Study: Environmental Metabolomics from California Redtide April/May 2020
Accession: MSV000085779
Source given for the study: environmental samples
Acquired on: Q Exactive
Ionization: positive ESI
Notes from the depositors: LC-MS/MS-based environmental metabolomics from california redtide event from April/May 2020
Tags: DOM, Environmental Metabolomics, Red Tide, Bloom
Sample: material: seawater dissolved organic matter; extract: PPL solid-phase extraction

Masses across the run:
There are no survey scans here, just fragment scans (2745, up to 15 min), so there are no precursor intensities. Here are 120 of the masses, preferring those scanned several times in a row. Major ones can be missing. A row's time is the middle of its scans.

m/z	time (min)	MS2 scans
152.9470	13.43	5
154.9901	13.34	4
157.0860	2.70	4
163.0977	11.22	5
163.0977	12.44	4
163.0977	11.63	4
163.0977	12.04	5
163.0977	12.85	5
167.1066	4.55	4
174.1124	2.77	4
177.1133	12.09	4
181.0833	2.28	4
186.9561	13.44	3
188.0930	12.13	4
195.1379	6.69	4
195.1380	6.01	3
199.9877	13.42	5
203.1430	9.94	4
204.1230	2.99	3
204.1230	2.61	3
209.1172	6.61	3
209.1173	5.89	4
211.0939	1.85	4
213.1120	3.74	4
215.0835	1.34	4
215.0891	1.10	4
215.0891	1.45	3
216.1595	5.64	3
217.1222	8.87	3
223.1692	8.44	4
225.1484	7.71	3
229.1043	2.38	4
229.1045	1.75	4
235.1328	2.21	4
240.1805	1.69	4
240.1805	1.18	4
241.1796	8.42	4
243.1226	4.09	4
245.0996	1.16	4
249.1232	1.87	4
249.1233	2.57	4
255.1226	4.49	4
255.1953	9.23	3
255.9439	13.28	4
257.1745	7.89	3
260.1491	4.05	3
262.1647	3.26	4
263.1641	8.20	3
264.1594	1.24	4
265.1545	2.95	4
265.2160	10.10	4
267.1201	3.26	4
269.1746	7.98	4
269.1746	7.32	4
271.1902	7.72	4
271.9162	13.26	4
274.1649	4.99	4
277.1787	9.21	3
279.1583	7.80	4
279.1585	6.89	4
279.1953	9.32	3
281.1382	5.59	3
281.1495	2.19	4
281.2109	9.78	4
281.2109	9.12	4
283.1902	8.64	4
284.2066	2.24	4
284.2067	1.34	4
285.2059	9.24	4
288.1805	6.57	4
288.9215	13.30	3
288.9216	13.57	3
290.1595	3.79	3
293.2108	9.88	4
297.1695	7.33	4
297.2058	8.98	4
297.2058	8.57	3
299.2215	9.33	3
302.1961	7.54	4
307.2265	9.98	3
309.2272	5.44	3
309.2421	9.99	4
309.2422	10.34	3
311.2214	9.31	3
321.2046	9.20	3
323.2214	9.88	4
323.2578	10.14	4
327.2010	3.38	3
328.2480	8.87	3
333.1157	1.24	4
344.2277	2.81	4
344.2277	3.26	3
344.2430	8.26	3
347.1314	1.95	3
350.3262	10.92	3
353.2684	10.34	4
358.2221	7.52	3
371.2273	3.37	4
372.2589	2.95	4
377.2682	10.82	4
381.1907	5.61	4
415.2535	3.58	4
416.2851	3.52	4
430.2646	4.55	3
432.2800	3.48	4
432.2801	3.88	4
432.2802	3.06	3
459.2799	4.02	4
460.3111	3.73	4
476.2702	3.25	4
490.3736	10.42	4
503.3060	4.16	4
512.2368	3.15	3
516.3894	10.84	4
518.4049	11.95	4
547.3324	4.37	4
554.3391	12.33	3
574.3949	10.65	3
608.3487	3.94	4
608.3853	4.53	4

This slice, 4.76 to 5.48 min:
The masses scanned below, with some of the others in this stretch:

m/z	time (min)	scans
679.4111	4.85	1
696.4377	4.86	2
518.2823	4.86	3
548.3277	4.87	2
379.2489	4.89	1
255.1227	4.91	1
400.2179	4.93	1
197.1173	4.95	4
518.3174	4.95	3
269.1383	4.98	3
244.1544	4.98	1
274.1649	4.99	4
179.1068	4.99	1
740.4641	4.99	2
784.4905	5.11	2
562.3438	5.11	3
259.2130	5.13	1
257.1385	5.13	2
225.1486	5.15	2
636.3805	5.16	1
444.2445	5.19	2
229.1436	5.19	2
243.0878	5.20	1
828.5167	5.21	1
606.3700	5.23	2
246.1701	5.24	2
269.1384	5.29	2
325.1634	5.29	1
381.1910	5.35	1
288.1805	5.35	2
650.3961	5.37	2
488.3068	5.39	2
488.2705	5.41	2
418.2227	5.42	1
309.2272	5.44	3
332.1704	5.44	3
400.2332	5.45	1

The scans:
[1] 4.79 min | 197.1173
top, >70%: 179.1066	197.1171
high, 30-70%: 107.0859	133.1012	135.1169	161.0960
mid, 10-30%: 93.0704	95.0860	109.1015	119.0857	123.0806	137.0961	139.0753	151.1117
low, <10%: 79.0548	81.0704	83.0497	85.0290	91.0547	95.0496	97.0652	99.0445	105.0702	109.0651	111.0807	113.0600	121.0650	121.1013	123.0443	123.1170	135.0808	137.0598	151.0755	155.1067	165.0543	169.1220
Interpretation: The precursor loses H2O (water) to 179.1066, H4O2 (two waters) to 161.0960. Neutral formula C11H16O3 ([M+H]+); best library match Loliolide, SMILES CC1(C)CC(O)CC2(C)OC(=O)C=C12. Class: Organoheterocyclic compounds > Benzofurans.

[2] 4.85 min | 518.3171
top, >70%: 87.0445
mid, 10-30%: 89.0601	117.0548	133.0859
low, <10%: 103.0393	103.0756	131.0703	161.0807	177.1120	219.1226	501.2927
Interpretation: Fragment formulas: 117.0548 C5H9O3+, 103.0393 C4H7O3+, 89.0601 C4H9O2+, 87.0445 C4H7O2+. C22H48NO12+; most likely C22H44O12 as [M+NH4]+. No structure assigned.
Structure candidates for C22H44O12 [M+NH4]+, most likely first: CC(=O)OCCOCCOCCOCCOCCOCCOCCOCCOCCOCCO (in silico), p=21%; COC(=O)CCOCCOCCOCCOCCOCCOCCOCCOCCOCCO, p=3%; not listed, p=76%

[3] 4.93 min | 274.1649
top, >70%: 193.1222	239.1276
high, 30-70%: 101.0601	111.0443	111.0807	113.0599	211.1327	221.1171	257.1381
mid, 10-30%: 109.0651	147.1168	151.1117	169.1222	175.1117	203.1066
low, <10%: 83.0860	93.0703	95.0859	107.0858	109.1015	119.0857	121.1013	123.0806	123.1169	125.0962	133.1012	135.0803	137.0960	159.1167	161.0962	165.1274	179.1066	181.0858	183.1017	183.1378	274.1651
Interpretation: Fragments: 239.1276 C13H19O4+, 221.1171 C13H17O3+, 211.1327 C12H19O3+, 193.1222 C12H17O2+, 113.0599 C6H9O2+, 111.0807 C7H11O+. C13H24NO5+; most likely C13H20O5 as [M+NH4]+. No structure assigned.
Structure candidates for C13H20O5 [M+NH4]+, most likely first: CC1CC(C)(C2OC(=O)C(C)C(O)C2C)OC1=O, p=37%; CC(=O)C1(C)CC2(O)CC(C)(C(C)=O)OC2(C)O1, p=8%; not listed, p=55%

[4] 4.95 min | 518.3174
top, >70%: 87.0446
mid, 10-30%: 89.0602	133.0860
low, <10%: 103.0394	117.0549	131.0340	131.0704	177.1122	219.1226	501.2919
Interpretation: Fragments: 89.0602 C4H9O2+, 87.0446 C4H7O2+. C22H48NO12+; most likely C22H44O12 as [M+NH4]+. No structure assigned. Likely class: Carboxylic acids and derivatives.
Structure candidates for C22H44O12 [M+NH4]+, most likely first: CC(=O)OCCOCCOCCOCCOCCOCCOCCOCCOCCOCCO (in silico), p=21%; COC(=O)CCOCCOCCOCCOCCOCCOCCOCCOCCOCCO, p=3%; not listed, p=76%

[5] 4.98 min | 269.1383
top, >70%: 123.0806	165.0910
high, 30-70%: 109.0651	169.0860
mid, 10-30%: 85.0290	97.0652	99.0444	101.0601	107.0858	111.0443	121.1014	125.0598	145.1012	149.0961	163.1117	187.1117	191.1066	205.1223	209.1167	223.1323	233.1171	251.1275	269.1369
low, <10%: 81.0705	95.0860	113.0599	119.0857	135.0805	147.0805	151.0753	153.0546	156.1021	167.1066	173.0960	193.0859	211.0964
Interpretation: Peaks explained: 169.0860 C9H13O3+, 165.0910 C10H13O2+, 125.0598 C7H9O2+, 109.0651 C7H9O+. The ion is C14H21O5+.

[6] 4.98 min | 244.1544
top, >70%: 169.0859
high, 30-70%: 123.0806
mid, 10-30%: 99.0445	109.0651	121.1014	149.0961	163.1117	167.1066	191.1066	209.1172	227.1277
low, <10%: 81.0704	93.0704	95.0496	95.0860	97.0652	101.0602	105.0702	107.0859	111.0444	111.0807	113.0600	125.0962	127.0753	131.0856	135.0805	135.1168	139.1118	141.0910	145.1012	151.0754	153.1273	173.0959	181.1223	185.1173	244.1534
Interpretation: Fragments: 169.0859 C9H13O3+, 167.1066 C10H15O2+. C12H22NO4+; most likely C12H18O4 as [M+NH4]+. No structure assigned.

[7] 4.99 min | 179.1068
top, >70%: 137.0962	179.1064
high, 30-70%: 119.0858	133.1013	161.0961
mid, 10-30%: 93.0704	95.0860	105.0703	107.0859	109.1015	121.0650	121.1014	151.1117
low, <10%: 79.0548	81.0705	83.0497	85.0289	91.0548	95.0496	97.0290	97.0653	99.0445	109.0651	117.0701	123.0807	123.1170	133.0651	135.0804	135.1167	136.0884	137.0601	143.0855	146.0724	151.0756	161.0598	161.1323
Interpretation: Assigned product ions: 161.0961 C11H13O+, 119.0858 C9H11+, 95.0860 C7H11+. The ion is C11H15O2+. Likely class: Organooxygen compounds.

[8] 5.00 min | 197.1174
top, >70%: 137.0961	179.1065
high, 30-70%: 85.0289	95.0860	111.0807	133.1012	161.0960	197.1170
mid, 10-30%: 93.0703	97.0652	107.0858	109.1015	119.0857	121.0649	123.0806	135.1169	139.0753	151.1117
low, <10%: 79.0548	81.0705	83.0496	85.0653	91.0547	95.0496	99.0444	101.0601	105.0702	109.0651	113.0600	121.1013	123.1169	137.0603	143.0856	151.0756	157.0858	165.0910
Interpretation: Assigned ions: 179.1065 C11H15O2+, 111.0807 C7H11O+, 85.0289 C4H5O2+. C11H17O3+; most likely C11H16O3 as [M+H]+. No structure assigned.
Structure candidates for C11H16O3 [M+H]+, most likely first: Loliolide, CC1(C)CC(O)CC2(C)OC(=O)C=C12, p=15%; not listed, p=85%

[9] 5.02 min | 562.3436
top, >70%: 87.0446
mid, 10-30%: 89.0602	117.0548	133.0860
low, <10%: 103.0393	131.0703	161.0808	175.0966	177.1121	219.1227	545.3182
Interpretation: Assigned product ions: 117.0548 C5H9O3+, 89.0602 C4H9O2+, 87.0446 C4H7O2+. C24H52NO13+; most likely C24H48O13 as [M+NH4]+. No structure assigned. Likely class: Organooxygen compounds.
Structure candidates for C24H48O13 [M+NH4]+, most likely first: CC(=O)OCCOCCOCCOCCOCCOCCOCCOCCOCCOCCOCCO (in silico), p=22%; not listed, p=78%

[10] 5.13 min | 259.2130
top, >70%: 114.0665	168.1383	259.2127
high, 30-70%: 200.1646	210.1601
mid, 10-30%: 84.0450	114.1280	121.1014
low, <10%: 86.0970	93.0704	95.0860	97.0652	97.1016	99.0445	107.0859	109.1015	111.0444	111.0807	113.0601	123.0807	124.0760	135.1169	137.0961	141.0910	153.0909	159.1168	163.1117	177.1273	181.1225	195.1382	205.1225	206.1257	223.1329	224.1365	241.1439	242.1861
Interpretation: Peaks explained: 168.1383 C10H18NO+, 114.0665 C4H8N3O+. Ion formula probably C12H27N4O2+.

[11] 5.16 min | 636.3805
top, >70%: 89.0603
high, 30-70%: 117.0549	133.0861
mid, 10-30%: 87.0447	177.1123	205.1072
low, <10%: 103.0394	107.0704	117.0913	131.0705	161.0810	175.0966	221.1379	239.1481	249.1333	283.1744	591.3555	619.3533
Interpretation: Assigned ions: 117.0549 C5H9O3+, 89.0603 C4H9O2+. C27H58NO15+; most likely C27H54O15 as [M+NH4]+. No structure assigned. Likely class: Carboxylic acids and derivatives.
Structure candidates for C27H54O15 [M+NH4]+, most likely first: O=C(O)CCOCCOCCOCCOCCOCCOCCOCCOCCOCCOCCOCCOCCO, p=18%; COC(=O)COCCOCCOCCOCCOCCOCCOCCOCCOCCOCCOCCOCCO, p=13%; O=COCCOCCOCCOCCOCCOCCOCCOCCOCCOCCOCCOCCOCCO (in silico), p=5%; not listed, p=64%

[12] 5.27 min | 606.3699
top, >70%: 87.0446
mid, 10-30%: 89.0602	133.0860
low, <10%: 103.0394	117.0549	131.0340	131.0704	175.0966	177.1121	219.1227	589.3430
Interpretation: C26H56NO14+; most likely C26H52O14 as [M+NH4]+. No structure assigned. Likely class: Carboxylic acids and derivatives.
Structure candidates for C26H52O14 [M+NH4]+, most likely first: CC(=O)OCCOCCOCCOCCOCCOCCOCCOCCOCCOCCOCCOCCO (in silico), p=23%; not listed, p=77%

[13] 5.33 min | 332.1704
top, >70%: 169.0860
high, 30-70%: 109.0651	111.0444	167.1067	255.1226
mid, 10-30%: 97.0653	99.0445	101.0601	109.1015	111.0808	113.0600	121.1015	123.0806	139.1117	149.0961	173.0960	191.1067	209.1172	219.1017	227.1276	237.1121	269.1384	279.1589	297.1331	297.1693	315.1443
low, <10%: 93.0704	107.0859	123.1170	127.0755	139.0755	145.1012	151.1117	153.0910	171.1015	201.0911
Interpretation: Assigned product ions: 169.0860 C9H13O3+, 167.1067 C10H15O2+, 109.0651 C7H9O+. C15H26NO7+; most likely C15H22O7 as [M+NH4]+. No structure assigned.

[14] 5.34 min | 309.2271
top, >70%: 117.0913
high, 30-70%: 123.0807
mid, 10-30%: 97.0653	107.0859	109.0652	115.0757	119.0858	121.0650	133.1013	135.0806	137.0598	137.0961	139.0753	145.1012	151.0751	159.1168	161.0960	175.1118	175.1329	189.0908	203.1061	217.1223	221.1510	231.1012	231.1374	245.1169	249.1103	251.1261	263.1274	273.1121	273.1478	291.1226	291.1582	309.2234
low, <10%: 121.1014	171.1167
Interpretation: Fragments: 175.1329 C9H19O3+, 117.0913 C6H13O2+. C15H33O6+; most likely C15H32O6 as [M+H]+. No structure assigned.

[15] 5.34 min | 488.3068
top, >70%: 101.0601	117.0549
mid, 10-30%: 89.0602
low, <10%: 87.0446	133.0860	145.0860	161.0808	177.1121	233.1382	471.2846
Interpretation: Fragments: 161.0808 C7H13O4+, 117.0549 C5H9O3+, 101.0601 C5H9O2+, 89.0602 C4H9O2+. C21H46NO11+; most likely C21H42O11 as [M+NH4]+. No structure assigned.
Structure candidates for C21H42O11 [M+NH4]+, most likely first: CCOC(=O)CCOCCOCCOCCOCCOCCOCCOCCOCCO, p=17%; not listed, p=83%

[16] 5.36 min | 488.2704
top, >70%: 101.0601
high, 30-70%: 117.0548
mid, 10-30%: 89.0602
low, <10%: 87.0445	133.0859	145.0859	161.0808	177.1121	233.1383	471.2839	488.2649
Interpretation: Assigned product ions: 117.0548 C5H9O3+, 101.0601 C5H9O2+, 89.0602 C4H9O2+. C20H42NO12+; most likely C20H38O12 as [M+NH4]+. No structure assigned. Likely class: Carboxylic acids and derivatives.
Structure candidates for C20H38O12 [M+NH4]+, most likely first: COC(=O)COCCOCCOCCOCCOCCOCCOCCOCC(=O)OC, p=30%; O=C(O)CCOCCOCCOCCOCCOCCOCCOCCOCCC(=O)O, p=23%; not listed, p=47%

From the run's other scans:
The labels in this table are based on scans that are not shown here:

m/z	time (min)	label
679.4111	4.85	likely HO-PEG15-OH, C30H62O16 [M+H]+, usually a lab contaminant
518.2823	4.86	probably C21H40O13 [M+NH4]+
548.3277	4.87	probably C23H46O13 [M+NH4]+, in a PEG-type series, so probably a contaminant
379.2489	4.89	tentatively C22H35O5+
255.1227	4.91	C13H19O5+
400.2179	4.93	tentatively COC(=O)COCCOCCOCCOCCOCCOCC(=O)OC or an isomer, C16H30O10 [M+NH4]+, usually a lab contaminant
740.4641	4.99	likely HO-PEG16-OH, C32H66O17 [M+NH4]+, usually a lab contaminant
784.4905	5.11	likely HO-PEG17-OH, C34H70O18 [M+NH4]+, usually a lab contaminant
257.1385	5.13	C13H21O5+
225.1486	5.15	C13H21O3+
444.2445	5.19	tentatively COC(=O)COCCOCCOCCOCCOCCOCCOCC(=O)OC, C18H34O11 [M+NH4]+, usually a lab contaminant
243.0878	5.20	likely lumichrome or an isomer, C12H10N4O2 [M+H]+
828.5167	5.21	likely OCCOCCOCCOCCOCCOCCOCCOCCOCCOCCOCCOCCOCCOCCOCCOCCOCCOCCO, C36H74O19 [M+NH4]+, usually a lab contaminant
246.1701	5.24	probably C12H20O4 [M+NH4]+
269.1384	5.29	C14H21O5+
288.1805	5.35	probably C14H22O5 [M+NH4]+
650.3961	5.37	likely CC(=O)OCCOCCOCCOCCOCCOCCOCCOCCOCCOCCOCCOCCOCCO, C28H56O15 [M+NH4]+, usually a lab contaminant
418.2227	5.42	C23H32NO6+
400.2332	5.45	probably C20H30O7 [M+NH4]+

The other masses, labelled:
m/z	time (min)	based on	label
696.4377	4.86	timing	probably [M+NH4]+ of the molecule that gives 679.4111 (likely HO-PEG15-OH), usually a lab contaminant
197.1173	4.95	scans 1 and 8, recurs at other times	putatively Loliolide, C11H16O3 [M+H]+ (perhaps background, or a peak's tail)
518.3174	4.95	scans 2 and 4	probably C22H44O12 [M+NH4]+, in a PEG-type series, so probably a contaminant
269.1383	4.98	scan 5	C14H21O5+
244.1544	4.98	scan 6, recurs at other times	probably C12H18O4 [M+NH4]+ (perhaps background, or a peak's tail)
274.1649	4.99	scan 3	probably C13H20O5 [M+NH4]+
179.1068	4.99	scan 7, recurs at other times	C11H15O2+ (perhaps background, or a peak's tail)
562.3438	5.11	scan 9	probably C24H48O13 [M+NH4]+, in a PEG-type series, so probably a contaminant
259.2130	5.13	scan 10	tentatively C12H27N4O2+
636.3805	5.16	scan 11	probably C27H54O15 [M+NH4]+, in a PEG-type series, so probably a contaminant
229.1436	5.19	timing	probably [M+H]+ of the molecule that gives 246.1701 (C12H20O4)
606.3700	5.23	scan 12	probably C26H52O14 [M+NH4]+, in a PEG-type series, so probably a contaminant
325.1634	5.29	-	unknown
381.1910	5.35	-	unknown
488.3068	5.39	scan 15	probably C21H42O11 [M+NH4]+, in a PEG-type series, so probably a contaminant
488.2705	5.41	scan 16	probably C20H38O12 [M+NH4]+, in a PEG-type series, so probably a contaminant
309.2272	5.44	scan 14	probably C15H32O6 [M+H]+
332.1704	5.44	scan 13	probably C15H22O7 [M+NH4]+

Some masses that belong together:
- At 4.85 min, 2 masses probably come from one molecule, likely HO-PEG15-OH (C30H62O16), usually a lab contaminant: 679.4111 [M+H]+ and 696.4377 [M+NH4]+.
- At 5.24 min, 2 masses probably come from one molecule, C12H20O4: 246.1701 [M+NH4]+ and 229.1436 [M+H]+.